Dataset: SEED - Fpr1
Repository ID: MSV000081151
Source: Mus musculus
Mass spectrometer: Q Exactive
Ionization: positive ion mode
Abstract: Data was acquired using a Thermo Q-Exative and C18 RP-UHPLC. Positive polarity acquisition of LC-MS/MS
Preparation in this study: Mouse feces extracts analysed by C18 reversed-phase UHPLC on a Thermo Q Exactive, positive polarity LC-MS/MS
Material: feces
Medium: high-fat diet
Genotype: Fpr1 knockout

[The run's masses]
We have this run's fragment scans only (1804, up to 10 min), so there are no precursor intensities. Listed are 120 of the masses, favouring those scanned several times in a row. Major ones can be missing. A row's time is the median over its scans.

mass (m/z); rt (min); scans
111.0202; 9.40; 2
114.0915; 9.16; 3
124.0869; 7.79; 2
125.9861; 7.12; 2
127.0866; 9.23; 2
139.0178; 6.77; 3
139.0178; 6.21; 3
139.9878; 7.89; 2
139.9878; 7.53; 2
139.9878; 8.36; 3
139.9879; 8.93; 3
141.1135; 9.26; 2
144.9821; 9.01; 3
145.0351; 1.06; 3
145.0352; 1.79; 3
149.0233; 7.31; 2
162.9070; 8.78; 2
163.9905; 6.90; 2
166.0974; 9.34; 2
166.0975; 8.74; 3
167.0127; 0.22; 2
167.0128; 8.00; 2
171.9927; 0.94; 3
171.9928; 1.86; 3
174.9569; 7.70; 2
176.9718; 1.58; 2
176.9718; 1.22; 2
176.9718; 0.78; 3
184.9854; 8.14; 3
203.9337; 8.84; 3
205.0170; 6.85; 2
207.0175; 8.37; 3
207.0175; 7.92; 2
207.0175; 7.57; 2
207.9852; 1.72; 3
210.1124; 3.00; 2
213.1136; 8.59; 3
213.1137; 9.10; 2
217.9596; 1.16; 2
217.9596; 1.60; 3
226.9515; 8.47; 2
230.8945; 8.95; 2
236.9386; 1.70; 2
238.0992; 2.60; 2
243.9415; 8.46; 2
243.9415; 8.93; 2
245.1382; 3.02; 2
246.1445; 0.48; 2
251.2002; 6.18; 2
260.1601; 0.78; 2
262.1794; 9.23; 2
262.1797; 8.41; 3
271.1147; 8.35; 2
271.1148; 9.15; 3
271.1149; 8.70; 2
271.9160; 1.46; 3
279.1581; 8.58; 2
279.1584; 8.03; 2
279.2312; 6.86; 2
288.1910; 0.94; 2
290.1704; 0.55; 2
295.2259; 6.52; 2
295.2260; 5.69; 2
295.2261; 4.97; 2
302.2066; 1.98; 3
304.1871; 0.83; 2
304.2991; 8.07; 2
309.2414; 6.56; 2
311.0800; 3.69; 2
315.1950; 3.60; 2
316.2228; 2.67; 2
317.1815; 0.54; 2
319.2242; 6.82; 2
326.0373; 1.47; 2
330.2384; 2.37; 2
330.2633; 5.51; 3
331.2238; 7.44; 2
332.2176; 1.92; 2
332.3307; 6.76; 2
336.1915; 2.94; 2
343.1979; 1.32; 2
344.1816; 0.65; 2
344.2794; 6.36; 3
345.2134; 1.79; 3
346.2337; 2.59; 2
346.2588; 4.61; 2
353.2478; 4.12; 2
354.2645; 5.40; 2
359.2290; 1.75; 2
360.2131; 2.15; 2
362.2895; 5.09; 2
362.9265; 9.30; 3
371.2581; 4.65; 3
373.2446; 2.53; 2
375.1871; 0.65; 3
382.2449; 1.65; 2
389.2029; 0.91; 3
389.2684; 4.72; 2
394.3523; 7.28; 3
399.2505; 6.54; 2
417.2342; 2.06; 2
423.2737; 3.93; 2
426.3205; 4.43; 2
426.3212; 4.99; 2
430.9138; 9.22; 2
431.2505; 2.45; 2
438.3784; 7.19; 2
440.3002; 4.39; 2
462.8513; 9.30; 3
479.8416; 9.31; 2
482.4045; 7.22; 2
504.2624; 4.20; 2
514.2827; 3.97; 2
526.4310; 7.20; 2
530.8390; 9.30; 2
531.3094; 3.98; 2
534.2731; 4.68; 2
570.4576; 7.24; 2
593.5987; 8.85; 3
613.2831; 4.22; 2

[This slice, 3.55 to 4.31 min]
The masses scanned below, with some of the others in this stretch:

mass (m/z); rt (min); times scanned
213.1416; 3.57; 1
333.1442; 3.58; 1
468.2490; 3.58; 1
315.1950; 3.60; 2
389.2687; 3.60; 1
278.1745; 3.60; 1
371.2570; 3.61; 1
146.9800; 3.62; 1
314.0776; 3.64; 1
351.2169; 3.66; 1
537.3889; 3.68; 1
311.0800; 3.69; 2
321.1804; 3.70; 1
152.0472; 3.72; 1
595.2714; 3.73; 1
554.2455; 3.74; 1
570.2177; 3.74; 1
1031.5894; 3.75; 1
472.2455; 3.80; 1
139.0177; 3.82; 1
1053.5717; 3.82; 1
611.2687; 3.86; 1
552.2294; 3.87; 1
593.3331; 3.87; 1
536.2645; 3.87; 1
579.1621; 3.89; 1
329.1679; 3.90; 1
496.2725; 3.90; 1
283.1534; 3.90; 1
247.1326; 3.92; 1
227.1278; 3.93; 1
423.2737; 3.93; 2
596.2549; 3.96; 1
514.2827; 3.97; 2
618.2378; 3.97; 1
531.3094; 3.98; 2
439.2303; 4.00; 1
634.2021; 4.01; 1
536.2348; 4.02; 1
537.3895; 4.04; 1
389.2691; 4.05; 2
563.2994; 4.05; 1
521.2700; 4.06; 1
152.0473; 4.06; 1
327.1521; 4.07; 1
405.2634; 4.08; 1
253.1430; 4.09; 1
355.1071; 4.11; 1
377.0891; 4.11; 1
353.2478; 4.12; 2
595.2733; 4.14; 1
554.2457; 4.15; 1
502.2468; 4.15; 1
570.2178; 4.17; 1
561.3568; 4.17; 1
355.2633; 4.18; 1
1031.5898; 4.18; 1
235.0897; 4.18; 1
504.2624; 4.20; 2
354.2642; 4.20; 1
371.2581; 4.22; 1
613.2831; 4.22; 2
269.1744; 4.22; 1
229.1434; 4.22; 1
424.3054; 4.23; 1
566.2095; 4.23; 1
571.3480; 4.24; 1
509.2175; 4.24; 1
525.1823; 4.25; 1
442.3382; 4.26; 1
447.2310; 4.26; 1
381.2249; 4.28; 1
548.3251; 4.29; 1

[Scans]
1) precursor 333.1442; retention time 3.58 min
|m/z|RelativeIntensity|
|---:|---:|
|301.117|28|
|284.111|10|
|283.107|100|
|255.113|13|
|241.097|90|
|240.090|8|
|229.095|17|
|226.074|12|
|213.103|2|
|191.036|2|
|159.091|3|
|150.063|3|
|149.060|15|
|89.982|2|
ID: Likely formula C17H20N2O5 ([M+H]+, ion C17H21N2O5+). Confidence 0.96.
Peaks: 149.060 C9H9O2+ (C8H12N2O3 lost); 226.074 C13H10N2O2+•; 229.095 C10H15NO5+•; 241.097 C14H13N2O2+ (C3H8O3 lost); 255.113 C15H15N2O2+ (C2H6O3 lost); 283.107 C16H15N2O3+; 301.117 C16H17N2O4+ (CH4O lost)

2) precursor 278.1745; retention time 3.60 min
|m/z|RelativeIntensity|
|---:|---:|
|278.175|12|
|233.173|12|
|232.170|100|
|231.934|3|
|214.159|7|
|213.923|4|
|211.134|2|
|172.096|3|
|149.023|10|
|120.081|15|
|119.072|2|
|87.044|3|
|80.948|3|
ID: Likely formula C16H23NO3 ([M+H]+, ion C16H24NO3+). Confidence 0.95.
Peaks: 120.081 C8H10N+ (C8H14O3 lost); 149.023 C8H5O3+ (C8H19N lost); 214.159 C15H20N+ (CH2O2 + H2O lost); 232.170 C15H22NO+ (CH2O2 lost); 278.175 C16H24NO3+ (precursor)
Candidates for C16H23NO3 [M+H]+, with the chance of each: CCCCCC(=O)CNC(Cc1ccccc1)C(=O)O (in silico), p=0.18; none of these, p=0.82

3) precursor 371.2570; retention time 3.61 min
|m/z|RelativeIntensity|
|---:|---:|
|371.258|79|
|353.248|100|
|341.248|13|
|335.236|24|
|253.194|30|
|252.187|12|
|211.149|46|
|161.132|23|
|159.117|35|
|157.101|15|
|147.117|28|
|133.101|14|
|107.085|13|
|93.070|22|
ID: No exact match. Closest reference: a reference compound, CC(C=CC(=O)O)C1CCC2C3C(O)CC4CC(O)CCC4(C)C3CCC12C ([M+H-H2O]+ 373.2737), shifted by -2.0157 (-H2). Ion formula C24H35O3+. The scaffold is a hypothesis.
Peaks: 93.070 C7H9+; 107.085 C8H11+; 133.101 C10H13+; 147.117 C11H15+; 157.101 C12H13+; 159.117 C12H15+; 161.132 C12H17+; 211.149 C16H19+ (C8H16O3 lost); 252.187 C19H24+•; 253.194 C19H25+ (C5H10O3 lost); 335.236 C24H31O+ (2 H2O lost); 353.248 C24H33O2+ (H2O lost); 371.258 C24H35O3+ (precursor)

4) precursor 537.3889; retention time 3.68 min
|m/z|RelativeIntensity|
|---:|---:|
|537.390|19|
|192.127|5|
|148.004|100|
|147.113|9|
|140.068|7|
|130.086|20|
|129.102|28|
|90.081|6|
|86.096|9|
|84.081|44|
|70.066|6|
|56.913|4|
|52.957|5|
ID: The ion is C30H53N2O6+. Confidence 0.94. Class: Steroids and steroid derivatives.
Peaks: 70.066 C4H8N+; 84.081 C5H10N+; 86.096 C5H12N+; 129.102 C6H13N2O+; 130.086 C6H12NO2+; 147.113 C6H15N2O2+; 537.390 C30H53N2O6+ (precursor)

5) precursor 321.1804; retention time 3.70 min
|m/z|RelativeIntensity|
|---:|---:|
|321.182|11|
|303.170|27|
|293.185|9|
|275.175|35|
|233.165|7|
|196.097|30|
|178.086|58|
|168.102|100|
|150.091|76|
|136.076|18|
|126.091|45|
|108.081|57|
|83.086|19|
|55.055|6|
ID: Likely formula C17H24N2O4 ([M+H]+, ion C17H25N2O4+). Confidence 0.92.
Peaks: 55.055 C4H7+; 83.086 C6H11+; 108.081 C7H10N+; 126.091 C7H12NO+ (C10H13NO3 lost); 136.076 C8H10NO+ (C9H15NO3 lost); 150.091 C9H12NO+ (C8H13NO3 lost); 168.102 C9H14NO2+ (C8H11NO2 lost); 178.086 C10H12NO2+ (C7H13NO2 lost); 196.097 C10H14NO3+ (C7H11NO lost); 233.165 C14H21N2O+ (C3H4O3 lost); 275.175 C16H23N2O2+ (CH2O2 lost); 293.185 C16H25N2O3+ (CO lost); 303.170 C17H23N2O3+ (H2O lost); 321.182 C17H25N2O4+ (precursor)

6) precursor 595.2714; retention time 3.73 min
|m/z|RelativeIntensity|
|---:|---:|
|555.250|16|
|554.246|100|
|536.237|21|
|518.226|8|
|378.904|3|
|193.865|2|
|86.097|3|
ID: Ion formula probably C26H47N2O9S2+. Another ion of the same compound would help confirm this. Confidence 0.65.
Peaks: 518.226 C24H40NO7S2+ (C2H7NO2 lost); 554.246 C24H44NO9S2+ (C2H3N lost)

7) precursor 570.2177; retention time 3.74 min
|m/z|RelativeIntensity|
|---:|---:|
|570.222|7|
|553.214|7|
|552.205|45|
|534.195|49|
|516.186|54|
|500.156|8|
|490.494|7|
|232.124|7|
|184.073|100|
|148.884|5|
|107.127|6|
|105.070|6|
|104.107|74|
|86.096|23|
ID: Losses from the precursor: 3 H2O to 516.186. Small ions: 105.070 C8H9+, 104.107 C5H14NO+, 86.096 C5H12N+. Often a marker: 104.107 (choline); isomers are possible. Formula: undetermined. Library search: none.

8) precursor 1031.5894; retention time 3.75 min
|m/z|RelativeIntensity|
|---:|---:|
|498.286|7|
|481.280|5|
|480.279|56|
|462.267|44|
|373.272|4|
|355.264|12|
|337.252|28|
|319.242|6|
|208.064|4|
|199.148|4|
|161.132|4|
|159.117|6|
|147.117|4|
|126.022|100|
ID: The ion is C52H91N2O14S2+. Confidence 1.00.
Peaks: 126.022 C2H8NO3S+; 147.117 C11H15+; 159.117 C12H15+; 161.132 C12H17+; 199.148 C15H19+; 208.064 C7H14NO4S+; 355.264 C24H35O2+; 373.272 C24H37O3+; 462.267 C26H40NO4S+

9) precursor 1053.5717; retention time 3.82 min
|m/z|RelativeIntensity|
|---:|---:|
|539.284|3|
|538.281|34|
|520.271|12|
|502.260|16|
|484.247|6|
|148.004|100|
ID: The ion is C52H90N2NaO14S2+. Confidence 1.00.
Candidates for C26H45NO7S [2M+Na]+, with the chance of each: taurohyocholic acid, CC(CCC(=O)NCCS(=O)(=O)O)C1CCC2C3C(O)C(O)C4CC(O)CCC4(C)C3CCC12C, p=0.13; Taurocholic acid, CC(CCC(=O)NCCS(=O)(=O)O)C1CCC2C3C(O)CC4CC(O)CCC4(C)C3CC(O)C12C, p=0.07; none of these, p=0.80

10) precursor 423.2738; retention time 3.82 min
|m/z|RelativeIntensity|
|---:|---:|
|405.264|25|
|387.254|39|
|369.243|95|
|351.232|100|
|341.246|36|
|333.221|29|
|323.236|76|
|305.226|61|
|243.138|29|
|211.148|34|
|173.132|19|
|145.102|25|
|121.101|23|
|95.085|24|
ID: The ion is C24H39O6+. Confidence 1.00.
Peaks: 95.085 C7H11+; 121.101 C9H13+; 145.102 C11H13+; 173.132 C13H17+; 211.148 C16H19+; 305.226 C23H29+; 323.236 C23H31O+; 333.221 C24H29O+; 351.232 C24H31O2+; 369.243 C24H33O3+ (3 H2O lost); 387.254 C24H35O4+ (2 H2O lost); 405.264 C24H37O5+ (H2O lost)

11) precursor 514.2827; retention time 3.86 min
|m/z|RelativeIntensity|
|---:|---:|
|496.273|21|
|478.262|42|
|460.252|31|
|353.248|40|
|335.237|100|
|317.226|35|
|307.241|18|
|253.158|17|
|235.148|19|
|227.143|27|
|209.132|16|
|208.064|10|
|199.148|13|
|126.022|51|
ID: The ion is C26H44NO7S+. Confidence 1.00.
Peaks: 126.022 C2H8NO3S+; 199.148 C15H19+; 208.064 C7H14NO4S+; 209.132 C16H17+; 227.143 C16H19O+; 235.148 C18H19+; 253.158 C18H21O+; 307.241 C23H31+; 317.226 C24H29+; 335.237 C24H31O+; 353.248 C24H33O2+; 460.252 C26H38NO4S+ (3 H2O lost); 478.262 C26H40NO5S+ (2 H2O lost); 496.273 C26H42NO6S+ (H2O lost)

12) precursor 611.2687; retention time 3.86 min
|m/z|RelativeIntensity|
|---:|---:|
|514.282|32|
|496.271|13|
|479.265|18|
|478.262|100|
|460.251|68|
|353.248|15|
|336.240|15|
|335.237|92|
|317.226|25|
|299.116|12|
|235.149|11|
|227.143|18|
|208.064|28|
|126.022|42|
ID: Likely formula C26H43NO10S2 ([M+NH4]+, ion C26H47N2O10S2+). Confidence 0.82.
Peaks: 126.022 C2H8NO3S+; 208.064 C7H14NO4S+; 227.143 C16H19O+; 235.149 C18H19+; 299.116 C11H23O7S+; 514.282 C26H44NO7S+ (H3NO3S lost)

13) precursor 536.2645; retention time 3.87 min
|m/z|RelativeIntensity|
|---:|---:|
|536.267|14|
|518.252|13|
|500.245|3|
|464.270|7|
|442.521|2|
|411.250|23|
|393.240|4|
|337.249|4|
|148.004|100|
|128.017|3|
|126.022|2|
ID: [M+Na]+ of C26H43NO7S; a weak lead is CC(CCC(=O)NCCS(=O)(=O)O)C1CCC2C3C(O)CC4CC(O)CCC4(C)C3CC(=O)C12C or something close to it. Confidence 0.63.
Peaks: 148.004 C2H7NNaO3S+; 411.250 C24H36NaO4+ (C2H7NO3S lost); 536.267 C26H43NNaO7S+ (precursor)

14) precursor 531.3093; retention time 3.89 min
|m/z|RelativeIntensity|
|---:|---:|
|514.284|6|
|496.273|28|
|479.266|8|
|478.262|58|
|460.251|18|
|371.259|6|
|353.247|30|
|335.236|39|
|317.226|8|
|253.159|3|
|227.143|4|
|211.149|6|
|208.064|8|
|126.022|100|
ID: Ion formula probably C26H47N2O7S+. Confidence 0.67. Class: Steroids and steroid derivatives.
Peaks: 126.022 C2H8NO3S+; 208.064 C7H14NO4S+; 211.149 C16H19+; 371.259 C24H35O3+; 460.251 C26H38NO4S+; 478.262 C26H40NO5S+ (2 H2O + NH3 lost); 496.273 C26H42NO6S+ (H2O + NH3 lost); 514.284 C26H44NO7S+ (NH3 lost)
Candidates for C26H43NO7S [M+NH4]+, with the chance of each: CC(CCC(=O)NCCS(=O)(=O)O)C1CCC2C3C(=O)C(O)C4CC(O)CCC4(C)C3CCC12C (in silico), p=0.14; none of these, p=0.86

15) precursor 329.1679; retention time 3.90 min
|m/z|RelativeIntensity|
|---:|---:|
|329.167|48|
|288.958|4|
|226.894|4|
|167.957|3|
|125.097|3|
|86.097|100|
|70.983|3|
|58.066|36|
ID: The ion is C19H25N2OS+. Confidence 1.00.
Peaks: 58.066 C3H8N+; 86.097 C5H12N+; 329.167 C19H25N2OS+ (precursor)

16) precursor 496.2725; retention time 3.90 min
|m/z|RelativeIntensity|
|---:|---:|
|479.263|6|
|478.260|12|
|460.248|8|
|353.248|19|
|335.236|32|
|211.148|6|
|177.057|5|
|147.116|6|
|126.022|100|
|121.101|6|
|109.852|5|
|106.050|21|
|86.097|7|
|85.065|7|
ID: The ion is C26H42NO6S+. Confidence 0.99.
Peaks: 85.065 C5H9O+; 86.097 C5H12N+; 106.050 C3H8NO3+; 121.101 C9H13+; 126.022 C2H8NO3S+; 147.116 C11H15+; 211.148 C16H19+; 335.236 C24H31O+; 353.248 C24H33O2+

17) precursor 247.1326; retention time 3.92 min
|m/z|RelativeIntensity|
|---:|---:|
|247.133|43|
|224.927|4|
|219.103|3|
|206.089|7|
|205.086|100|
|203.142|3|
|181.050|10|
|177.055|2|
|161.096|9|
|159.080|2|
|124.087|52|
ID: The ion is C15H19O3+. Confidence 1.00.
Peaks: 161.096 C11H13O+ (C4H6O2 lost); 205.086 C12H13O3+ (C3H6 lost); 247.133 C15H19O3+ (precursor)

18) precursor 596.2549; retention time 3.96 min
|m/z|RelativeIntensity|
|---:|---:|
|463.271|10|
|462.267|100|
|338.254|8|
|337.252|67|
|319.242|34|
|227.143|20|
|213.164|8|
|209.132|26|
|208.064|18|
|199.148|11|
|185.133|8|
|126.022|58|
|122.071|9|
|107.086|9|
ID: The ion is C26H46NO10S2+. Confidence 0.97.
Peaks: 107.086 C8H11+; 126.022 C2H8NO3S+; 185.133 C14H17+; 199.148 C15H19+; 208.064 C7H14NO4S+; 209.132 C16H17+; 213.164 C16H21+; 227.143 C16H19O+; 319.242 C24H31+; 337.252 C24H33O+

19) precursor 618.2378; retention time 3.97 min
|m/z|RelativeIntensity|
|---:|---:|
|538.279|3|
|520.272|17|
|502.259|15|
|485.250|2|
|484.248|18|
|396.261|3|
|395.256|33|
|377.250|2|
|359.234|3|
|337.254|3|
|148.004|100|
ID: [M+Na]+ of C26H45NO10S2; a weak lead is 3-Sulfocholyltaurine, CC(CCC(=O)NCCS(=O)(=O)O)C1CCC2C3C(O)CC4CC(OS(=O)(=O)O)CCC4(C)C3CC(O)C12C or something close to it. Confidence 0.52.
Peaks: 148.004 C2H7NNaO3S+; 520.272 C26H43NNaO6S+ (H2O4S lost)
Candidates for C26H45NO10S2 [M+Na]+, with the chance of each: 3-Sulfocholyltaurine, CC(CCC(=O)NCCS(=O)(=O)O)C1CCC2C3C(O)CC4CC(OS(=O)(=O)O)CCC4(C)C3CC(O)C12C, p=0.14; CC(CCC(=O)NCCS(=O)(=O)O)C1CCC2C3C(OS(=O)(=O)O)CC4CC(O)CCC4(C)C3CC(O)C12C, p=0.09; CC(CCC(=O)NCCS(=O)(=O)O)C1CCC2C3C(OS(=O)(=O)O)C(O)C4CC(O)CCC4(C)C3CCC12C, p=0.07; none of these, p=0.70

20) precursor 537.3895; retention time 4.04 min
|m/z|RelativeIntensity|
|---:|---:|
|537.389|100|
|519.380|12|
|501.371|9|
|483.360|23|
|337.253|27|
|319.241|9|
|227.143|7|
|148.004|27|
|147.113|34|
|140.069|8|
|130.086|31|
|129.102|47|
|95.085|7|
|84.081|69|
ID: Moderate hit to Lys-CA, CC(CCC(=O)NC(CCCCN)C(=O)O)C1CCC2C3C(O)CC4CC(O)CCC4(C)C3CC(O)C12C; C30H52N2O6 as [M+H]+. The formula is firmer than the structure. Alternative with the same formula: Lys-bMCA (CC(CCC(=O)NC(CCCCN)C(=O)O)C1CCC2C3C(O)C(O)C4CC(O)CCC4(C)C3CCC12C).
Peaks: 84.081 C5H10N+; 95.085 C7H11+; 129.102 C6H13N2O+; 130.086 C6H12NO2+; 147.113 C6H15N2O2+; 227.143 C16H19O+; 483.360 C30H47N2O3+ (3 H2O lost); 519.380 C30H51N2O5+ (H2O lost); 537.389 C30H53N2O6+ (precursor)

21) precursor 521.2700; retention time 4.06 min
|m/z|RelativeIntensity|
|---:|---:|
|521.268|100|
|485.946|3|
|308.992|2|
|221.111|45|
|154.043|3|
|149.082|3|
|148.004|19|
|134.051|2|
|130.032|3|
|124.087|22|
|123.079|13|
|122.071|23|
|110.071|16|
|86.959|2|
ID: Small ions: 149.082 C7H9N4+, 124.087 C6H10N3+, 122.071 C6H8N3+, 110.071 C5H8N3+. Often a marker: 110.071 (histidine immonium); isomers are possible. Formula: undetermined. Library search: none.

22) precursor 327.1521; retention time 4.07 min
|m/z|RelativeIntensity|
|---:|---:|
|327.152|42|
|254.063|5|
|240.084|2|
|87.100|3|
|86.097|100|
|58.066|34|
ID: Putatively Acepromazine (C19H22N2OS, [M+H]+): CC(=O)c1ccc2c(c1)N(CCCN(C)C)c1ccccc1S2.
Peaks: 58.066 C3H8N+ dimethyliminium; 86.097 C5H12N+ (*CCCN(C)C); 240.084 C15H14NS+ (C4H9NO lost); 254.063 C15H12NOS+ (*CN1c2ccccc2Sc2ccc(C(C)=O)cc21); 327.152 C19H23N2OS+ (precursor)

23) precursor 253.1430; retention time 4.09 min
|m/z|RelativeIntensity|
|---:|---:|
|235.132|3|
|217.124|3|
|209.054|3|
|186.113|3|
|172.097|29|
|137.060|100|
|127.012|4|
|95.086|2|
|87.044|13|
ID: Likely formula C14H20O4 ([M+H]+, ion C14H21O4+). Confidence 0.93.
Peaks: 87.044 C4H7O2+ (C10H14O2 lost); 137.060 C8H9O2+ (C6H12O2 lost)

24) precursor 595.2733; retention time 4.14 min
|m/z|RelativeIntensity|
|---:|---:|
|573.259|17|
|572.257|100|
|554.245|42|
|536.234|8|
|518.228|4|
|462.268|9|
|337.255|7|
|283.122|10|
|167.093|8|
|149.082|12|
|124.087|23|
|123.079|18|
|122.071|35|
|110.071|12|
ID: Ion formula probably C26H47N2O9S2+. Another ion of the same compound would help confirm this.

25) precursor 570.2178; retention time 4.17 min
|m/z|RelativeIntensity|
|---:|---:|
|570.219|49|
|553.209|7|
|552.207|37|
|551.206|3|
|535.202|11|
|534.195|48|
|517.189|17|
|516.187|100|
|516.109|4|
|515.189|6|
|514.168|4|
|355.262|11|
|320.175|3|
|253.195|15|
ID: Losses from the precursor: H2O to 552.207, 3 H2O to 516.187. Formula: undetermined. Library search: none.

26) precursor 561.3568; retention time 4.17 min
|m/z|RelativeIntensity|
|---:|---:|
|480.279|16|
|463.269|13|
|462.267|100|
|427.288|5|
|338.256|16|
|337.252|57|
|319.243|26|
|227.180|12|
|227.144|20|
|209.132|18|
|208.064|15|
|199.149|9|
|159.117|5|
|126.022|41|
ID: Likely formula C28H49NO7S ([M+NH4]+, ion C28H53N2O7S+). Confidence 0.74.
Peaks: 126.022 C2H8NO3S+; 159.117 C12H15+; 208.064 C7H14NO4S+; 227.144 C16H19O+; 227.180 C17H23+; 337.252 C16H37N2O3S+; 427.288 C24H43O4S+ (C4H10N2O3 lost); 462.267 C26H40NO4S+; 480.279 C26H42NO5S+

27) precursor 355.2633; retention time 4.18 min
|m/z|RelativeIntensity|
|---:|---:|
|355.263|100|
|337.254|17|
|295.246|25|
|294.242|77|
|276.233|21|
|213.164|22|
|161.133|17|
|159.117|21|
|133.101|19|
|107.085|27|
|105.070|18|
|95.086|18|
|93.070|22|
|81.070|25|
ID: Likely formula C24H38O4 ([M+H-2H2O]+, ion C24H35O2+). Confidence 0.84.
Peaks: 81.070 C6H9+; 93.070 C7H9+; 95.086 C7H11+; 105.070 C8H9+; 107.085 C8H11+; 133.101 C10H13+; 159.117 C12H15+ (C12H20O2 lost); 161.133 C12H17+ (C12H18O2 lost); 213.164 C16H21+ (C8H14O2 lost); 355.263 C24H35O2+ (precursor)
Candidates for C24H38O4 [M+H-2H2O]+, with the chance of each: Apocholic acid, CC(CCC(=O)O)C1CCC2=C3CCC4CC(O)CCC4(C)C3CC(O)C21C, p=0.18; CC(CCC(=O)O)C1CCC2C3C(O)CC4CCC=CC4(C)C3CC(O)C12C, p=0.10; 3alpha,7beta-Dihydroxy-5beta-chol-22-en-24-oic Acid, CC(C=CC(=O)O)C1CCC2C3C(O)CC4CC(O)CCC4(C)C3CCC12C, p=0.07; none of these, p=0.65

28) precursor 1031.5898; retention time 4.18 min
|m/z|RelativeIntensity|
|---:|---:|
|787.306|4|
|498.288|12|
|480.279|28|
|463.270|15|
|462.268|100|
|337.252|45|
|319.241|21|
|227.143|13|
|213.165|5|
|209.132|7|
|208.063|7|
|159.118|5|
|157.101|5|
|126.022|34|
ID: The ion is C52H91N2O14S2+. Confidence 1.00.
Peaks: 126.022 C2H8NO3S+; 157.101 C12H13+; 159.118 C12H15+; 213.165 C16H21+; 227.143 C16H19O+; 498.288 C26H44NO6S+

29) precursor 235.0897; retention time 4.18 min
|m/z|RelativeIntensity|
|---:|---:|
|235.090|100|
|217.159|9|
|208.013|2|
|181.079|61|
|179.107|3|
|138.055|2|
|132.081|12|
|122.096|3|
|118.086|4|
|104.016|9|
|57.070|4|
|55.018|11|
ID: Likely formula C12H14N2OS ([M+H]+, ion C12H15N2OS+). Confidence 0.94. Class: Benzene and substituted derivatives.
Peaks: 55.018 C3H3O+ (C9H12N2S lost); 57.070 C4H9+ (C8H6N2OS lost); 104.016 C3H6NOS+ (C9H9N lost); 122.096 C8H12N+ (C4H3NOS lost); 132.081 C9H10N+ (C3H5NOS lost); 181.079 C9H13N2S+ (C3H2O lost); 235.090 C12H15N2OS+ (precursor)
Candidates for C12H14N2OS [M+H]+, with the chance of each: 2-(2,6-dimethylphenyl)imino-1,3-thiazinan-4-one, Cc1cccc(C)c1N=C1NC(=O)CCS1, p=0.49; 2-(2,4-dimethylphenyl)imino-1,3-thiazinan-4-one, Cc1ccc(N=C2NC(=O)CCS2)c(C)c1, p=0.13; none of these, p=0.38

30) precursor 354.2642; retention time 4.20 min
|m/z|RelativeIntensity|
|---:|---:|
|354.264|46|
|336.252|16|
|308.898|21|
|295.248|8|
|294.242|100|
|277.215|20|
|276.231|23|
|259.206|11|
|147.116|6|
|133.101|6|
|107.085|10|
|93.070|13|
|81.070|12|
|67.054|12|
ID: The ion is C20H36NO4+. Confidence 0.99.
Peaks: 67.054 C5H7+; 81.070 C6H9+; 93.070 C7H9+; 107.085 C8H11+; 133.101 C10H13+; 147.116 C11H15+; 259.206 C18H27O+; 294.242 C18H32NO2+ (C2H4O2 lost); 354.264 C20H36NO4+ (precursor)

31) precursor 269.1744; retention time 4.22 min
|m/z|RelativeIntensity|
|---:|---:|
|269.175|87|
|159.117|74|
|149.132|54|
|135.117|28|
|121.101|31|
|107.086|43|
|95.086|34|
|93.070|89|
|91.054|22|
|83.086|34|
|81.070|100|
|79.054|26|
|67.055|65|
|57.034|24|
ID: The ion is C15H25O4+. Confidence 1.00.
Peaks: 57.034 C3H5O+; 67.055 C5H7+; 79.054 C6H7+ (C9H18O4 lost); 81.070 C6H9+ (C9H16O4 lost); 83.086 C6H11+ (C9H14O4 lost); 91.054 C7H7+ (C8H18O4 lost); 93.070 C7H9+ (C8H16O4 lost); 95.086 C7H11+ (C8H14O4 lost); 107.086 C8H11+ (C7H14O4 lost); 121.101 C9H13+ (C6H12O4 lost); 135.117 C10H15+ (C5H10O4 lost); 149.132 C11H17+ (C4H8O4 lost); 159.117 C12H15+; 269.175 C15H25O4+ (precursor)

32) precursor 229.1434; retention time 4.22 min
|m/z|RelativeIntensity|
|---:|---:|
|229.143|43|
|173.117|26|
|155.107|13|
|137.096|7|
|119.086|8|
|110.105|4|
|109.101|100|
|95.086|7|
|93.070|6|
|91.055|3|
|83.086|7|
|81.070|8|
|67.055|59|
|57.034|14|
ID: Likely formula C12H20O4 ([M+H]+, ion C12H21O4+). Confidence 0.96.
Peaks: 57.034 C3H5O+ (C9H16O3 lost); 67.055 C5H7+ (C7H14O4 lost); 81.070 C6H9+ (C6H12O4 lost); 83.086 C6H11+ (C6H10O4 lost); 93.070 C7H9+ (C5H12O4 lost); 95.086 C7H11+ (C5H10O4 lost); 109.101 C8H13+ (C4H8O4 lost); 119.086 C9H11+; 137.096 C9H13O+ (C3H8O3 lost); 155.107 C9H15O2+ (C3H6O2 lost); 173.117 C9H17O3+ (C3H4O lost); 229.143 C12H21O4+ (precursor)

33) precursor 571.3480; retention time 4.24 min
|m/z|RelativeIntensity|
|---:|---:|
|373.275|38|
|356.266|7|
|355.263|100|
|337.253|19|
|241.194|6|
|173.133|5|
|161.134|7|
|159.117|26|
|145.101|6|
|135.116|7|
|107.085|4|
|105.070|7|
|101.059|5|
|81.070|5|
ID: Likely formula C30H50O10 ([M+H]+, ion C30H51O10+). Some main peaks are unassigned, so the spectrum may be mixed.

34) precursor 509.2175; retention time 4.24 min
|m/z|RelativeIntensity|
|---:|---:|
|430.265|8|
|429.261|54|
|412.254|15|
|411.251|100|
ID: Likely formula C24H38O8S ([M+Na]+, ion C24H38NaO8S+). Confidence 0.99.
Peaks: 411.251 C24H36NaO4+ (H2O4S lost); 429.261 C24H38NaO5+ (SO3 lost)
Candidates for C24H38O8S [M+Na]+, with the chance of each: CC(CCC(=O)O)C1CCC2C3C(O)CC4CC(OS(=O)(=O)O)CCC4(C)C3CC(=O)C12C (in silico), p=0.13; CC(CCC(=O)O)C1CCC2C3C(OS(=O)(=O)O)CC4CC(=O)CCC4(C)C3CC(O)C12C, p=0.13; CC(CCC(=O)O)C1CCC2C3C(=O)CC4CC(O)CCC4(C)C3CC(OS(=O)(=O)O)C12C (in silico), p=0.03; none of these, p=0.71

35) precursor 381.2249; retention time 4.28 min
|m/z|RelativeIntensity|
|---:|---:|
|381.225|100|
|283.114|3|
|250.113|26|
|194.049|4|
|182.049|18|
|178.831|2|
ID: The ion is C19H34NaO6+. Another ion of the same compound would help confirm this.

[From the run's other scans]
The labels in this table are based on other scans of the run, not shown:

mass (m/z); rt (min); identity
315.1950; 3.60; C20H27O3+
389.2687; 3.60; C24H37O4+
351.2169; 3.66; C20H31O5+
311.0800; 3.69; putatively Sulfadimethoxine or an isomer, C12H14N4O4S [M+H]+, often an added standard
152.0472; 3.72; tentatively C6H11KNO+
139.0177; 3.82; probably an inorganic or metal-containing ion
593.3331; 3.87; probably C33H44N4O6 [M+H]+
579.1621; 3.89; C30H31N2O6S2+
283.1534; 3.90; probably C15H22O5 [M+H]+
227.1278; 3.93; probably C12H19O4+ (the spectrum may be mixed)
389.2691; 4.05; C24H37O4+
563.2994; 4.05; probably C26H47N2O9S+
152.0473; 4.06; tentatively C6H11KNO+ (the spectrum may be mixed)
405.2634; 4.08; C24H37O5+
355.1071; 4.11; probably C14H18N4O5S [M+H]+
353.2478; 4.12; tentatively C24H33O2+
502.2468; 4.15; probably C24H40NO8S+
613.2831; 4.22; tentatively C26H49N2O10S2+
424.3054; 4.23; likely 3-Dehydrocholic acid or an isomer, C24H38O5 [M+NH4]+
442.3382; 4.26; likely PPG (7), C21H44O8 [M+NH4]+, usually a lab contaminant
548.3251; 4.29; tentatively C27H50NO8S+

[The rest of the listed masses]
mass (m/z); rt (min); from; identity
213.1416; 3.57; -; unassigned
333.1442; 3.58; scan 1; probably C17H20N2O5 [M+H]+
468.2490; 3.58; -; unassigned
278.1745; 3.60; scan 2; probably C16H23NO3 [M+H]+
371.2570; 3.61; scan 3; C24H35O3+
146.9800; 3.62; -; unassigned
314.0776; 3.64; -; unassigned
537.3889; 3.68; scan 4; C30H53N2O6+
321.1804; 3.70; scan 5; probably C17H24N2O4 [M+H]+
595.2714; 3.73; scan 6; tentatively C26H47N2O9S2+
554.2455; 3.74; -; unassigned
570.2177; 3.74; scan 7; unassigned
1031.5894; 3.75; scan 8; C52H91N2O14S2+
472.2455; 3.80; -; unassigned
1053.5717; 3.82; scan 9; C52H90N2NaO14S2+
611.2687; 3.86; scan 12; probably C26H43NO10S2 [M+NH4]+
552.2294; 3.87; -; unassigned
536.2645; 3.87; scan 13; tentatively CC(CCC(=O)NCCS(=O)(=O)O)C1CCC2C3C(O)CC4CC(O)CCC4(C)C3CC(=O)C12C or an isomer, C26H43NO7S [M+Na]+
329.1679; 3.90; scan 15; C19H25N2OS+
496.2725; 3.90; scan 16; C26H42NO6S+
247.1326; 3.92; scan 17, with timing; probably [M+H-2H2O]+ of the molecule that gives 283.1534 (C15H22O5)
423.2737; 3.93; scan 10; C24H39O6+
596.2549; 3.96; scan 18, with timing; probably [M+H]+ of the molecule that gives 618.2378 (tentatively 3-Sulfocholyltaurine or an isomer)
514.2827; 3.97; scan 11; C26H44NO7S+
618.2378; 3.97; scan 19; tentatively 3-Sulfocholyltaurine or an isomer, C26H45NO10S2 [M+Na]+
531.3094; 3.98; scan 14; tentatively C26H47N2O7S+
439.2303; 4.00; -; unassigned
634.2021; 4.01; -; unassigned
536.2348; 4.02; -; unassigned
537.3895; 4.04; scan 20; tentatively Lys-CA or an isomer, C30H52N2O6 [M+H]+
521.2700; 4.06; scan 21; unassigned
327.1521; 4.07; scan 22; putatively Acepromazine, C19H22N2OS [M+H]+
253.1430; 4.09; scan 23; probably C14H20O4 [M+H]+
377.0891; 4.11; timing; probably [M+Na]+ of the molecule that gives 355.1071 (C14H18N4O5S)
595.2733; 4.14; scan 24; tentatively C26H47N2O9S2+
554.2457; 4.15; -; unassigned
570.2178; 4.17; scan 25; unassigned
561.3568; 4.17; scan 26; probably C28H49NO7S [M+NH4]+
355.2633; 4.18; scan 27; probably C24H38O4 [M+H-2H2O]+
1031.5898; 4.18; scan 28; C52H91N2O14S2+
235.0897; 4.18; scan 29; probably C12H14N2OS [M+H]+
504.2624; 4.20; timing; probably [M+NH4]+ of the molecule that gives 509.2175 (C24H38O8S)
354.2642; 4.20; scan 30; C20H36NO4+
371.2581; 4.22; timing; probably [M+H-2H2O]+ of the molecule that gives 424.3054 (likely 3-Dehydrocholic acid or an isomer)
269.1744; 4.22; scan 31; C15H25O4+
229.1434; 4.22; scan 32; probably C12H20O4 [M+H]+
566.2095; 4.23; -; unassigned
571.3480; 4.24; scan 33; probably C30H50O10 [M+H]+ (the spectrum may be mixed)
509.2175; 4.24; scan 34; probably C24H38O8S [M+Na]+
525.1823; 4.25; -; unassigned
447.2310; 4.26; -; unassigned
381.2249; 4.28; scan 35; probably C19H34NaO6+

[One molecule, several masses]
- At 3.90 min, 2 masses probably come from one molecule, C15H22O5: 283.1534 [M+H]+ and 247.1326 [M+H-2H2O]+.
- At 3.97 min, 2 masses probably come from one molecule, tentatively 3-Sulfocholyltaurine or an isomer (C26H45NO10S2): 618.2378 [M+Na]+ and 596.2549 [M+H]+.
- At 4.11 min, 2 masses probably come from one molecule, C14H18N4O5S: 355.1071 [M+H]+ and 377.0891 [M+Na]+.
- At 4.23 min, 2 masses probably come from one molecule, likely 3-Dehydrocholic acid or an isomer (C24H38O5): 424.3054 [M+NH4]+ and 371.2581 [M+H-2H2O]+.
- At 4.24 min, 2 masses probably come from one molecule, C24H38O8S: 509.2175 [M+Na]+ and 504.2624 [M+NH4]+.